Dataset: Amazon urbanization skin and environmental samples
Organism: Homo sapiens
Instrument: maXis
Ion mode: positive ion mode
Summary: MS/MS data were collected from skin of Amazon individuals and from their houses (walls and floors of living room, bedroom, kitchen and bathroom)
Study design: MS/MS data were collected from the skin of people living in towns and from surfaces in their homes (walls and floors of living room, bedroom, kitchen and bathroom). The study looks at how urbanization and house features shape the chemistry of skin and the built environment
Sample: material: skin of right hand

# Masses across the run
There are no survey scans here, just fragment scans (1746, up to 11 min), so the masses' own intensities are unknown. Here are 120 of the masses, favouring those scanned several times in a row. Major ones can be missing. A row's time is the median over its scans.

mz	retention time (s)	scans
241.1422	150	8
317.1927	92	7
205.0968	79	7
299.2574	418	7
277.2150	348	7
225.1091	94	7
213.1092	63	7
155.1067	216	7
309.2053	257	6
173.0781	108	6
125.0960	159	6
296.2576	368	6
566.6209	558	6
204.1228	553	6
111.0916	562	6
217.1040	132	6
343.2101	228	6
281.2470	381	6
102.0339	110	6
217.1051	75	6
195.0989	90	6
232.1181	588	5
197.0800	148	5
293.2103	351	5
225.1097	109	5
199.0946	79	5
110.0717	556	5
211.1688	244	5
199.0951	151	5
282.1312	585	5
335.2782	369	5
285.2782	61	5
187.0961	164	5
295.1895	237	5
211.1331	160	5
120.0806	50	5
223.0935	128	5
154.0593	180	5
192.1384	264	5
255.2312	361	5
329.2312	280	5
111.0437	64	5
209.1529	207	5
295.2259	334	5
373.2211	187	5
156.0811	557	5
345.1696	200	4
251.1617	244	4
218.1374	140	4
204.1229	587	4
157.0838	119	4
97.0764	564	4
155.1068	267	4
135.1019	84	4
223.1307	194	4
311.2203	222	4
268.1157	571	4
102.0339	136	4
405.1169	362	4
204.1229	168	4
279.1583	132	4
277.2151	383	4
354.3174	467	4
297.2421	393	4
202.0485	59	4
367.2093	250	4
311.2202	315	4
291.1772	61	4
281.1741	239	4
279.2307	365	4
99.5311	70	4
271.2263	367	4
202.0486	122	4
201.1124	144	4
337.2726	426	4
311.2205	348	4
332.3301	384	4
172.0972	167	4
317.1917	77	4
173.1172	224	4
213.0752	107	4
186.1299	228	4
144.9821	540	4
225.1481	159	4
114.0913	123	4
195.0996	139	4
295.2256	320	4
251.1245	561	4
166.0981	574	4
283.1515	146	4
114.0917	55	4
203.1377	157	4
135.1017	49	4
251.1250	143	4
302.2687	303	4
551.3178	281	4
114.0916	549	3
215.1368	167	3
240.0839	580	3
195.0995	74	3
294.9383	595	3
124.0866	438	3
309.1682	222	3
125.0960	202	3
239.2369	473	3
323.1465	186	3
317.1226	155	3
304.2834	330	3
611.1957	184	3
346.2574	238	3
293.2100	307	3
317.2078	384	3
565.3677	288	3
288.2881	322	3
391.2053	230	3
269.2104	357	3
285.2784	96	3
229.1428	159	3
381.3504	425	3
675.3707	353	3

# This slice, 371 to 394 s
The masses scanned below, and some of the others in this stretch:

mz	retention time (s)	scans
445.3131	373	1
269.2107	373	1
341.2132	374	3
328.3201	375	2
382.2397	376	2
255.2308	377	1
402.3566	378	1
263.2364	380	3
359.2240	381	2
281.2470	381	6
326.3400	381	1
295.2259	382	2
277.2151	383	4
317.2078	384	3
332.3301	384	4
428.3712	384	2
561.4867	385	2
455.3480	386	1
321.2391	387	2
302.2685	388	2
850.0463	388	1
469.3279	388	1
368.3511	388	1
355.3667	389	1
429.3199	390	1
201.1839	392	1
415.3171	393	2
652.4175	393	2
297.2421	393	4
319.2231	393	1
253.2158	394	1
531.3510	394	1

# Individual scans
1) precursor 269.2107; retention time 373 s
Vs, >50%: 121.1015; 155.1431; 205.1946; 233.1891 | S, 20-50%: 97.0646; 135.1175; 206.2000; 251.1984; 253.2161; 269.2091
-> Composition C16H29O3+; not identified further. Confidence 0.99.
Peaks: 269.2091 = C16H29O3+ (precursor); 233.1891 = C16H25O+ loss of 2 H2O; 205.1946 = C15H25+ loss of CH2O2 + H2O; 155.1431 = C10H19O+ loss of C6H10O2; 135.1175 = C10H15+ loss of C6H14O3; 121.1015 = C9H13+ loss of C7H16O3; 97.0646 = C6H9O+ loss of C10H20O2

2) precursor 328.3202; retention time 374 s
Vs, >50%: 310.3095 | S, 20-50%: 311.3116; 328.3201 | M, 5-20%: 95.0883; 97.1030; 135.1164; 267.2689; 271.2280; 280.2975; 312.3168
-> Ion C20H42NO2+, likely [M+H]+ of C20H41NO2; structure open. Confidence 0.88.
Peaks: 328.3201 = C20H42NO2+ (precursor); 310.3095 = C20H40NO+ loss of H2O; 267.2689 = C18H35O+ loss of C2H7NO; 135.1164 = C10H15+

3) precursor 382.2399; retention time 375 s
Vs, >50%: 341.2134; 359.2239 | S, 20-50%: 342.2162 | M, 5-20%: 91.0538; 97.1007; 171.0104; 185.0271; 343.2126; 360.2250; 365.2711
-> By mass alone: 97.1007 C7H13+, 91.0538 C7H7+.

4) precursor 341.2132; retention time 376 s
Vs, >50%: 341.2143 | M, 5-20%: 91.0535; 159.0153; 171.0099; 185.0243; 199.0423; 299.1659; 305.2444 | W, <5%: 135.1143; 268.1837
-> Mass differences fit C3H6 to 299.1659. Candidate ion formulas, none certain: C19H33O3S+ 0.18.

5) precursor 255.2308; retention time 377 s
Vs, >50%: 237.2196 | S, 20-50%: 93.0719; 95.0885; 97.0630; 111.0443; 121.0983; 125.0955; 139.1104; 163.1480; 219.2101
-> Composition C16H31O2+; not identified further. Some main peaks are unassigned, so the spectrum may be mixed.

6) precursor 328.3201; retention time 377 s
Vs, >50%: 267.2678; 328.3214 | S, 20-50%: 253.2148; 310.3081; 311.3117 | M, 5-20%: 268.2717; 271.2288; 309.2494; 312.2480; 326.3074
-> Composition C20H42NO2+; not identified further.

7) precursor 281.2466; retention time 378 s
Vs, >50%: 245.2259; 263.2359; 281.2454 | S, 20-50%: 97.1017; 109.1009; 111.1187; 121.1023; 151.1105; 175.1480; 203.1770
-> Probably FA 18:2, C18H32O2, as [M+H]+. Confidence 0.80.
Peaks: 281.2454 = C18H33O2+ (precursor); 263.2359 = C18H31O+ loss of H2O; 245.2259 = C18H29+ loss of 2 H2O; 121.1023 = C9H13+ loss of C9H20O2; 109.1009 = C8H13+ loss of C10H20O2; 97.1017 = C7H13+ loss of C11H20O2

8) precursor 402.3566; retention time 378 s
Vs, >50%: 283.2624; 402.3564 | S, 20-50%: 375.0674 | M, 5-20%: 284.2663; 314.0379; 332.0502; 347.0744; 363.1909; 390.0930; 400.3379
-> Best ion formula, uncertain: C23H48NO4+. Confidence 0.54.
Peaks: 402.3564 = C23H48NO4+ (precursor); 283.2624 = C18H35O2+ loss of C5H13NO2

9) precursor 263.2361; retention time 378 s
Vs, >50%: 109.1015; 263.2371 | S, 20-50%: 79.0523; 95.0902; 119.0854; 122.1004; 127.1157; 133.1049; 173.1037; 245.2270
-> Best ion formula, uncertain: C18H31O+. Some main peaks are unassigned, so the spectrum may be mixed.

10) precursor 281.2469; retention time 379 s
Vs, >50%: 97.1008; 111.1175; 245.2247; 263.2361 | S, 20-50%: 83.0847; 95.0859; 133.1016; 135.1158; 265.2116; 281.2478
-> Composition C18H33O2+; not identified further. Confidence 1.00. Likely class: Fatty Acyls.
Peaks: 281.2478 = C18H33O2+ (precursor); 263.2361 = C18H31O+ loss of H2O; 245.2247 = C18H29+ loss of 2 H2O; 135.1158 = C10H15+ loss of C8H18O2; 133.1016 = C10H13+; 111.1175 = C8H15+ loss of C10H18O2; 97.1008 = C7H13+ loss of C11H20O2; 95.0859 = C7H11+ loss of C11H22O2; 83.0847 = C6H11+ loss of C12H22O2

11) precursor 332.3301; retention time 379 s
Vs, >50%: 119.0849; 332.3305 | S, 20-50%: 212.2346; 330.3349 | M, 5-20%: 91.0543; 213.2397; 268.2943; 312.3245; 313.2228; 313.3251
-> Likely Benzyl-dimethyl-tetradecylammonium, CCCCCCCCCCCCCC[N+](C)(C)Cc1ccccc1 or a close isomer (C23H42N, [M]+). A better scan would help confirm this. Confidence 0.89.
Peaks: 332.3305 = C23H42N+ (precursor); 119.0849 = C9H11+; 91.0543 = C7H7+

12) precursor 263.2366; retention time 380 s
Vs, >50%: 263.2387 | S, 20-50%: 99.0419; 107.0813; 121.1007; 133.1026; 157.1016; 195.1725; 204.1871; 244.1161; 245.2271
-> Composition C18H31O+; not identified further. Some main peaks are unassigned, so the spectrum may be mixed.

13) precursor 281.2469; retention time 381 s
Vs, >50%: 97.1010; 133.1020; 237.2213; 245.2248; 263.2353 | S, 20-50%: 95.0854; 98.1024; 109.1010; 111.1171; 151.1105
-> Composition C18H33O2+; not identified further. Confidence 1.00.
Peaks: 263.2353 = C18H31O+ loss of H2O; 245.2248 = C18H29+ loss of 2 H2O; 237.2213 = C16H29O+ loss of C2H4O; 133.1020 = C10H13+; 111.1171 = C8H15+ loss of C10H18O2; 109.1010 = C8H13+ loss of C10H20O2; 97.1010 = C7H13+ loss of C11H20O2; 95.0854 = C7H11+ loss of C11H22O2

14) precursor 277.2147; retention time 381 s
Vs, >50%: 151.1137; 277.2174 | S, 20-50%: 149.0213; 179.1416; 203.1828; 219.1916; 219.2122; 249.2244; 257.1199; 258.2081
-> Best ion formula, uncertain: C18H29O2+. A better scan would help confirm this. Some main peaks are unassigned, so the spectrum may be mixed.

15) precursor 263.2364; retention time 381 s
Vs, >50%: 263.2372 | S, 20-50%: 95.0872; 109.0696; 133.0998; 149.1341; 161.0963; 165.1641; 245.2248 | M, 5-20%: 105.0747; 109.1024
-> Composition C18H31O+; not identified further. A better scan would help confirm this. Some main peaks are unassigned, so the spectrum may be mixed.

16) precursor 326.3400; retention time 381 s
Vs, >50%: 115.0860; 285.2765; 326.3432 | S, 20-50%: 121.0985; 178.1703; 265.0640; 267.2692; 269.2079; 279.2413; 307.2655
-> By mass alone: 115.0860 C5H11N2O+.

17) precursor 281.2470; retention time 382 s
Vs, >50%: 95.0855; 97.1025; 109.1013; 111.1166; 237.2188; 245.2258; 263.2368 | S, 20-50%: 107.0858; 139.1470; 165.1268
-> Composition C18H33O2+; not identified further. Confidence 1.00.
Peaks: 263.2368 = C18H31O+ loss of H2O; 245.2258 = C18H29+ loss of 2 H2O; 165.1268 = C11H17O+ loss of C7H16O; 139.1470 = C10H19+ loss of C8H14O2; 111.1166 = C8H15+ loss of C10H18O2; 109.1013 = C8H13+ loss of C10H20O2; 107.0858 = C8H11+ loss of C10H22O2; 95.0855 = C7H11+ loss of C11H22O2

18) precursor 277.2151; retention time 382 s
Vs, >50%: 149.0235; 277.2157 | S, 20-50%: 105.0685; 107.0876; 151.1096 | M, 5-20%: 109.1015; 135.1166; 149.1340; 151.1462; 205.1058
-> Best ion formula, uncertain: C18H29O2+. A better scan would help confirm this. Some main peaks are unassigned, so the spectrum may be mixed.

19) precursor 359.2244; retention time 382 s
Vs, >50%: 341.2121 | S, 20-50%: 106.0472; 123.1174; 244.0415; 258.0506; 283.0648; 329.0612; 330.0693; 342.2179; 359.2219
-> Mass differences fit H2O to 341.2121. By mass alone: 123.1174 C9H15+.

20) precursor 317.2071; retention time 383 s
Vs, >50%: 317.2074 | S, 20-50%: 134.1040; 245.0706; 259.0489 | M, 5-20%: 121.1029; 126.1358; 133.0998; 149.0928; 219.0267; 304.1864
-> Best ion formula, uncertain: C18H30NaO3+. This ion alone may not settle the call. Some main peaks are unassigned, so the spectrum may be mixed.

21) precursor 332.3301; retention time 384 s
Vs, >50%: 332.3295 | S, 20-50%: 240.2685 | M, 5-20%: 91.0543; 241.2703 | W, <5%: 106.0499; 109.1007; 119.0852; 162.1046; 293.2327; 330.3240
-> [M]+ of C23H42N; a weak lead is Benzyl-dimethyl-tetradecylammonium, CCCCCCCCCCCCCC[N+](C)(C)Cc1ccccc1 or something close to it. Confidence 0.62. Likely class: Benzene and substituted derivatives.
Peaks: 332.3295 = C23H42N+ (precursor); 240.2685 = C16H34N+ loss of C7H8; 119.0852 = C9H11+; 109.1007 = C8H13+; 91.0543 = C7H7+

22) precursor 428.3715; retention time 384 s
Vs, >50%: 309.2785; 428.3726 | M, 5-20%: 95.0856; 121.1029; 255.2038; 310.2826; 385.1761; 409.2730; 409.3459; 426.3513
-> By mass alone: 95.0856 C7H11+. Candidate ion formulas, none certain: C25H50NO4+ 0.23.

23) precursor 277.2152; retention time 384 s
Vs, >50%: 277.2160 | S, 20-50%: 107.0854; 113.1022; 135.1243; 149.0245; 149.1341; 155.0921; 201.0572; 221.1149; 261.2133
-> Best ion formula, uncertain: C18H29O2+. A better scan would help confirm this. Some main peaks are unassigned, so the spectrum may be mixed.

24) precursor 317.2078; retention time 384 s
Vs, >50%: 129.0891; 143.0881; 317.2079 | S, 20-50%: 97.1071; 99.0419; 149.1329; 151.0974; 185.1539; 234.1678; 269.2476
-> Best ion formula, uncertain: C18H30NaO3+. This ion alone may not settle the call. Some main peaks are unassigned, so the spectrum may be mixed.

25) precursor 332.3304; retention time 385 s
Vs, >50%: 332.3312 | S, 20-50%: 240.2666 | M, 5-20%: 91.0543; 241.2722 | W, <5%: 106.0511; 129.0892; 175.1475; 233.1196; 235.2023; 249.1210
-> Composition C23H42N+; not identified further.

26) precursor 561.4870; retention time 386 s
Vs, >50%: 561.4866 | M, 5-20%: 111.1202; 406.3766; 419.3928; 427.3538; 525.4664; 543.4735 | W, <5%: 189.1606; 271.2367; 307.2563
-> Best ion formula, uncertain: C36H65O4+.

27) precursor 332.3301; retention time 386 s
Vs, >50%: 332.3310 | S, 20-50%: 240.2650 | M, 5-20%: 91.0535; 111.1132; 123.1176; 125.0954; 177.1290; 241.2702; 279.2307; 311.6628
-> Best ion formula, uncertain: C23H42N+.

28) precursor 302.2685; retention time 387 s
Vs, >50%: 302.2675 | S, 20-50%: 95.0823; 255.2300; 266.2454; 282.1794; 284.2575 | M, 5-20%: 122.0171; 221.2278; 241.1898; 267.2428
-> Composition C17H36NO3+; not identified further. Some main peaks are unassigned, so the spectrum may be mixed.

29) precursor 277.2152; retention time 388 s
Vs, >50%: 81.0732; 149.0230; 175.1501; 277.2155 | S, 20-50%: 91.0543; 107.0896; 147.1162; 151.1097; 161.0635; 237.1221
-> Best ion formula, uncertain: C18H29O2+. Some main peaks are unassigned, so the spectrum may be mixed.

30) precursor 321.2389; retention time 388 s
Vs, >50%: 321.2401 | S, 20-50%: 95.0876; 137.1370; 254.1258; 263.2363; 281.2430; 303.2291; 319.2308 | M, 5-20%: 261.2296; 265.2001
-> Best ion formula, uncertain: C18H34NaO3+. This spectrum alone may not be enough to confirm it.

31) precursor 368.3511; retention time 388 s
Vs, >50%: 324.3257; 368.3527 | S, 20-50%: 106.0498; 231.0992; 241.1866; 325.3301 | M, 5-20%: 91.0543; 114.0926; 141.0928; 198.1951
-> Best ion formula, uncertain: C23H46NO2+. Some main peaks are unassigned, so the spectrum may be mixed.

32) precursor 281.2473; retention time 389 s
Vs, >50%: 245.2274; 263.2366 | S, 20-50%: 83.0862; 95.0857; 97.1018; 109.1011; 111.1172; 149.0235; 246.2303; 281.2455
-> Composition C18H33O2+; not identified further. Confidence 1.00. Likely class: Fatty Acyls.
Peaks: 281.2455 = C18H33O2+ (precursor); 263.2366 = C18H31O+ loss of H2O; 245.2274 = C18H29+ loss of 2 H2O; 111.1172 = C8H15+ loss of C10H18O2; 109.1011 = C8H13+ loss of C10H20O2; 97.1018 = C7H13+ loss of C11H20O2; 95.0857 = C7H11+ loss of C11H22O2; 83.0862 = C6H11+ loss of C12H22O2

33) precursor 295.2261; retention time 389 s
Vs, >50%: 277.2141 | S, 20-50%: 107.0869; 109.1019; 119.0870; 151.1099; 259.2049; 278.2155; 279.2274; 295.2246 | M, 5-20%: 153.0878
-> Composition C18H31O3+; not identified further. A better scan would help confirm this.

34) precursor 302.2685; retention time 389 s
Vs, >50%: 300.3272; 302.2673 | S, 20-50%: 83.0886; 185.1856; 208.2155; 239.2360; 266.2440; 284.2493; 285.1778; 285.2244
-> Composition C17H36NO3+; not identified further. A better scan would help confirm this.

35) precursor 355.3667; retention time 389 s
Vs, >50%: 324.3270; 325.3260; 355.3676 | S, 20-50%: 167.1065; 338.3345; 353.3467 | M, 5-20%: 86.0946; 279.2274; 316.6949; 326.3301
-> No confident match or formula.

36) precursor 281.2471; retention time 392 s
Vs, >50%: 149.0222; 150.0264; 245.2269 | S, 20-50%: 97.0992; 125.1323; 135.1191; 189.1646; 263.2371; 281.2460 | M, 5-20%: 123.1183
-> Composition C18H33O2+; not identified further. Some main peaks are unassigned, so the spectrum may be mixed.

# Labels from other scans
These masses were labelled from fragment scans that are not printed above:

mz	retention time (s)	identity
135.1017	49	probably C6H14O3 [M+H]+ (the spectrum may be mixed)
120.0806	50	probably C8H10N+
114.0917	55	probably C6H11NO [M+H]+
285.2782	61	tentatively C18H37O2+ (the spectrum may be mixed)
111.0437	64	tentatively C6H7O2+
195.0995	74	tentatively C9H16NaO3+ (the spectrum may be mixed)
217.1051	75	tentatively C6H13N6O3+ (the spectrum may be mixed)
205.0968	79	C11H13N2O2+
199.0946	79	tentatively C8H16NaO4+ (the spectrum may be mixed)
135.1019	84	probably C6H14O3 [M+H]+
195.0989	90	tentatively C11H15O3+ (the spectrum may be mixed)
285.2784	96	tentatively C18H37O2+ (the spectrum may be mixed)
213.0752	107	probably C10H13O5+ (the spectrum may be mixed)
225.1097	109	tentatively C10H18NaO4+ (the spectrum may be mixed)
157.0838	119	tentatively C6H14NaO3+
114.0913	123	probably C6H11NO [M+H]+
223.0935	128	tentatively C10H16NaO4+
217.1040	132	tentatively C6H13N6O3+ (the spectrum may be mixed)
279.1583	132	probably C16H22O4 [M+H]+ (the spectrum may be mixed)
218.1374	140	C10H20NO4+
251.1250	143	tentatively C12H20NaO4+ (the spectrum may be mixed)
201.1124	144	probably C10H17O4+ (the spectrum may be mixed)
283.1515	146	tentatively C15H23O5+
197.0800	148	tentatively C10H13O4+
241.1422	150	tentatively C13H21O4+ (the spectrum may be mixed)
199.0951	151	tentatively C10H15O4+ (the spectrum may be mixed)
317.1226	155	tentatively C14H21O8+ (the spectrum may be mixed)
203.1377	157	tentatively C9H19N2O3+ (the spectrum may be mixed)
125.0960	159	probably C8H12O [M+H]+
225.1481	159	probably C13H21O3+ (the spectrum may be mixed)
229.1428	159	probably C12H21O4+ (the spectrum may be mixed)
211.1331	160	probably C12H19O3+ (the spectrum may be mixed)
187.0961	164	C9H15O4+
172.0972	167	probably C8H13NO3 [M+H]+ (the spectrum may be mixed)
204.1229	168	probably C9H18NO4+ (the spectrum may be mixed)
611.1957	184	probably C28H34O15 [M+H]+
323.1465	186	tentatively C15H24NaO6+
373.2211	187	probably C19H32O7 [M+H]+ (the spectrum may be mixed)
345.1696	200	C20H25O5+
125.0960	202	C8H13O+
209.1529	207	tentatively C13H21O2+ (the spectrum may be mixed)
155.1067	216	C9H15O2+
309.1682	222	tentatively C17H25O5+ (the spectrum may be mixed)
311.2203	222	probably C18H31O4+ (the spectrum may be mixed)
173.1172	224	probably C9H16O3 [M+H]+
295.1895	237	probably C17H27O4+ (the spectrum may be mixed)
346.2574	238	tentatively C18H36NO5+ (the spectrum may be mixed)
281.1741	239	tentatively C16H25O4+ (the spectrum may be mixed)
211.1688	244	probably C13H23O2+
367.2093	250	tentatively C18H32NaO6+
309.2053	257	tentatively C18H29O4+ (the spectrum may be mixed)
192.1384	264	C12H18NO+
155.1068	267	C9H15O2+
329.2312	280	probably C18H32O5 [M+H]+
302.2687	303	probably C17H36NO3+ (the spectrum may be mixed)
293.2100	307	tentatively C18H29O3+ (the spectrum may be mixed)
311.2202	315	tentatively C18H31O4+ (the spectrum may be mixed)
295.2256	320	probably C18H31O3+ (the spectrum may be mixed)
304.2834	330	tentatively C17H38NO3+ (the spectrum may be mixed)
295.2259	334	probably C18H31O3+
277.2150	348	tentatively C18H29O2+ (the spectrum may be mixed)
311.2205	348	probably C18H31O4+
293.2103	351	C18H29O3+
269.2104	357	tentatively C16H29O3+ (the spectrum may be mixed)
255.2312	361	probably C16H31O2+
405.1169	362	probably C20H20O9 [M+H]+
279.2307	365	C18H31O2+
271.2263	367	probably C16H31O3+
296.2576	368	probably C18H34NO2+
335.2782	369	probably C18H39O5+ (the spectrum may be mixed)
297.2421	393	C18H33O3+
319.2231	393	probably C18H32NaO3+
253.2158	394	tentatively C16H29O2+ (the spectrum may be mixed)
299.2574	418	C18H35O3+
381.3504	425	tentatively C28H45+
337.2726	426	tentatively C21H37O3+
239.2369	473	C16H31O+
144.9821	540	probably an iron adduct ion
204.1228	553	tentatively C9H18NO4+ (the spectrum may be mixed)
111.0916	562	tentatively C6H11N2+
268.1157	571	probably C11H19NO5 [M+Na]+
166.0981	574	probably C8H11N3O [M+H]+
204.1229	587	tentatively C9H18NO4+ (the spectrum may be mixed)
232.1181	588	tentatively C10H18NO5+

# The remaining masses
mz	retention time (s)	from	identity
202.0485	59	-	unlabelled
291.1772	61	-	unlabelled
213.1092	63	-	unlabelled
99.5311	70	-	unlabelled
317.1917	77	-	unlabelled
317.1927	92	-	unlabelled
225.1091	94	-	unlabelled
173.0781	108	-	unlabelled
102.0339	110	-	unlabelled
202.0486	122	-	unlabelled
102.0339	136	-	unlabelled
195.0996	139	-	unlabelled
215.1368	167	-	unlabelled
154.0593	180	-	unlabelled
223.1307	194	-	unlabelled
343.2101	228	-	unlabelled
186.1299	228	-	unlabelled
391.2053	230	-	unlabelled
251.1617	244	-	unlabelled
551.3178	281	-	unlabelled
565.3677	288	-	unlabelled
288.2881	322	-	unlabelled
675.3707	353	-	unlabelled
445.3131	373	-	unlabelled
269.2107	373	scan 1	C16H29O3+
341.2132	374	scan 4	unlabelled
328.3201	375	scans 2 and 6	probably C20H41NO2 [M+H]+
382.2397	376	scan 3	unlabelled
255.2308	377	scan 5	probably C16H31O2+ (the spectrum may be mixed)
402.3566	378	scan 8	tentatively C23H48NO4+
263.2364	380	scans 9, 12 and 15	tentatively C18H31O+ (the spectrum may be mixed)
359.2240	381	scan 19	unlabelled
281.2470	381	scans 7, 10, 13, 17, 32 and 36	likely FA 18:2, C18H32O2 [M+H]+
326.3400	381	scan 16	unlabelled
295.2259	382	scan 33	probably C18H31O3+
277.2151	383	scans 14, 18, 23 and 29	tentatively C18H29O2+ (the spectrum may be mixed)
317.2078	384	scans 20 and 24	tentatively C18H30NaO3+ (the spectrum may be mixed)
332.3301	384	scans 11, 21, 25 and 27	likely Benzyl-dimethyl-tetradecylammonium or an isomer, C23H42N [M]+, usually a lab contaminant
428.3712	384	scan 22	unlabelled
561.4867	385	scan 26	tentatively C36H65O4+
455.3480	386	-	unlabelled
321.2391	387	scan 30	tentatively C18H34NaO3+
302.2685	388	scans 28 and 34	probably C17H36NO3+ (the spectrum may be mixed)
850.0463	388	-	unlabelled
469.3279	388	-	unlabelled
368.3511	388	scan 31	tentatively C23H46NO2+ (the spectrum may be mixed)
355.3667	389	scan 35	unlabelled
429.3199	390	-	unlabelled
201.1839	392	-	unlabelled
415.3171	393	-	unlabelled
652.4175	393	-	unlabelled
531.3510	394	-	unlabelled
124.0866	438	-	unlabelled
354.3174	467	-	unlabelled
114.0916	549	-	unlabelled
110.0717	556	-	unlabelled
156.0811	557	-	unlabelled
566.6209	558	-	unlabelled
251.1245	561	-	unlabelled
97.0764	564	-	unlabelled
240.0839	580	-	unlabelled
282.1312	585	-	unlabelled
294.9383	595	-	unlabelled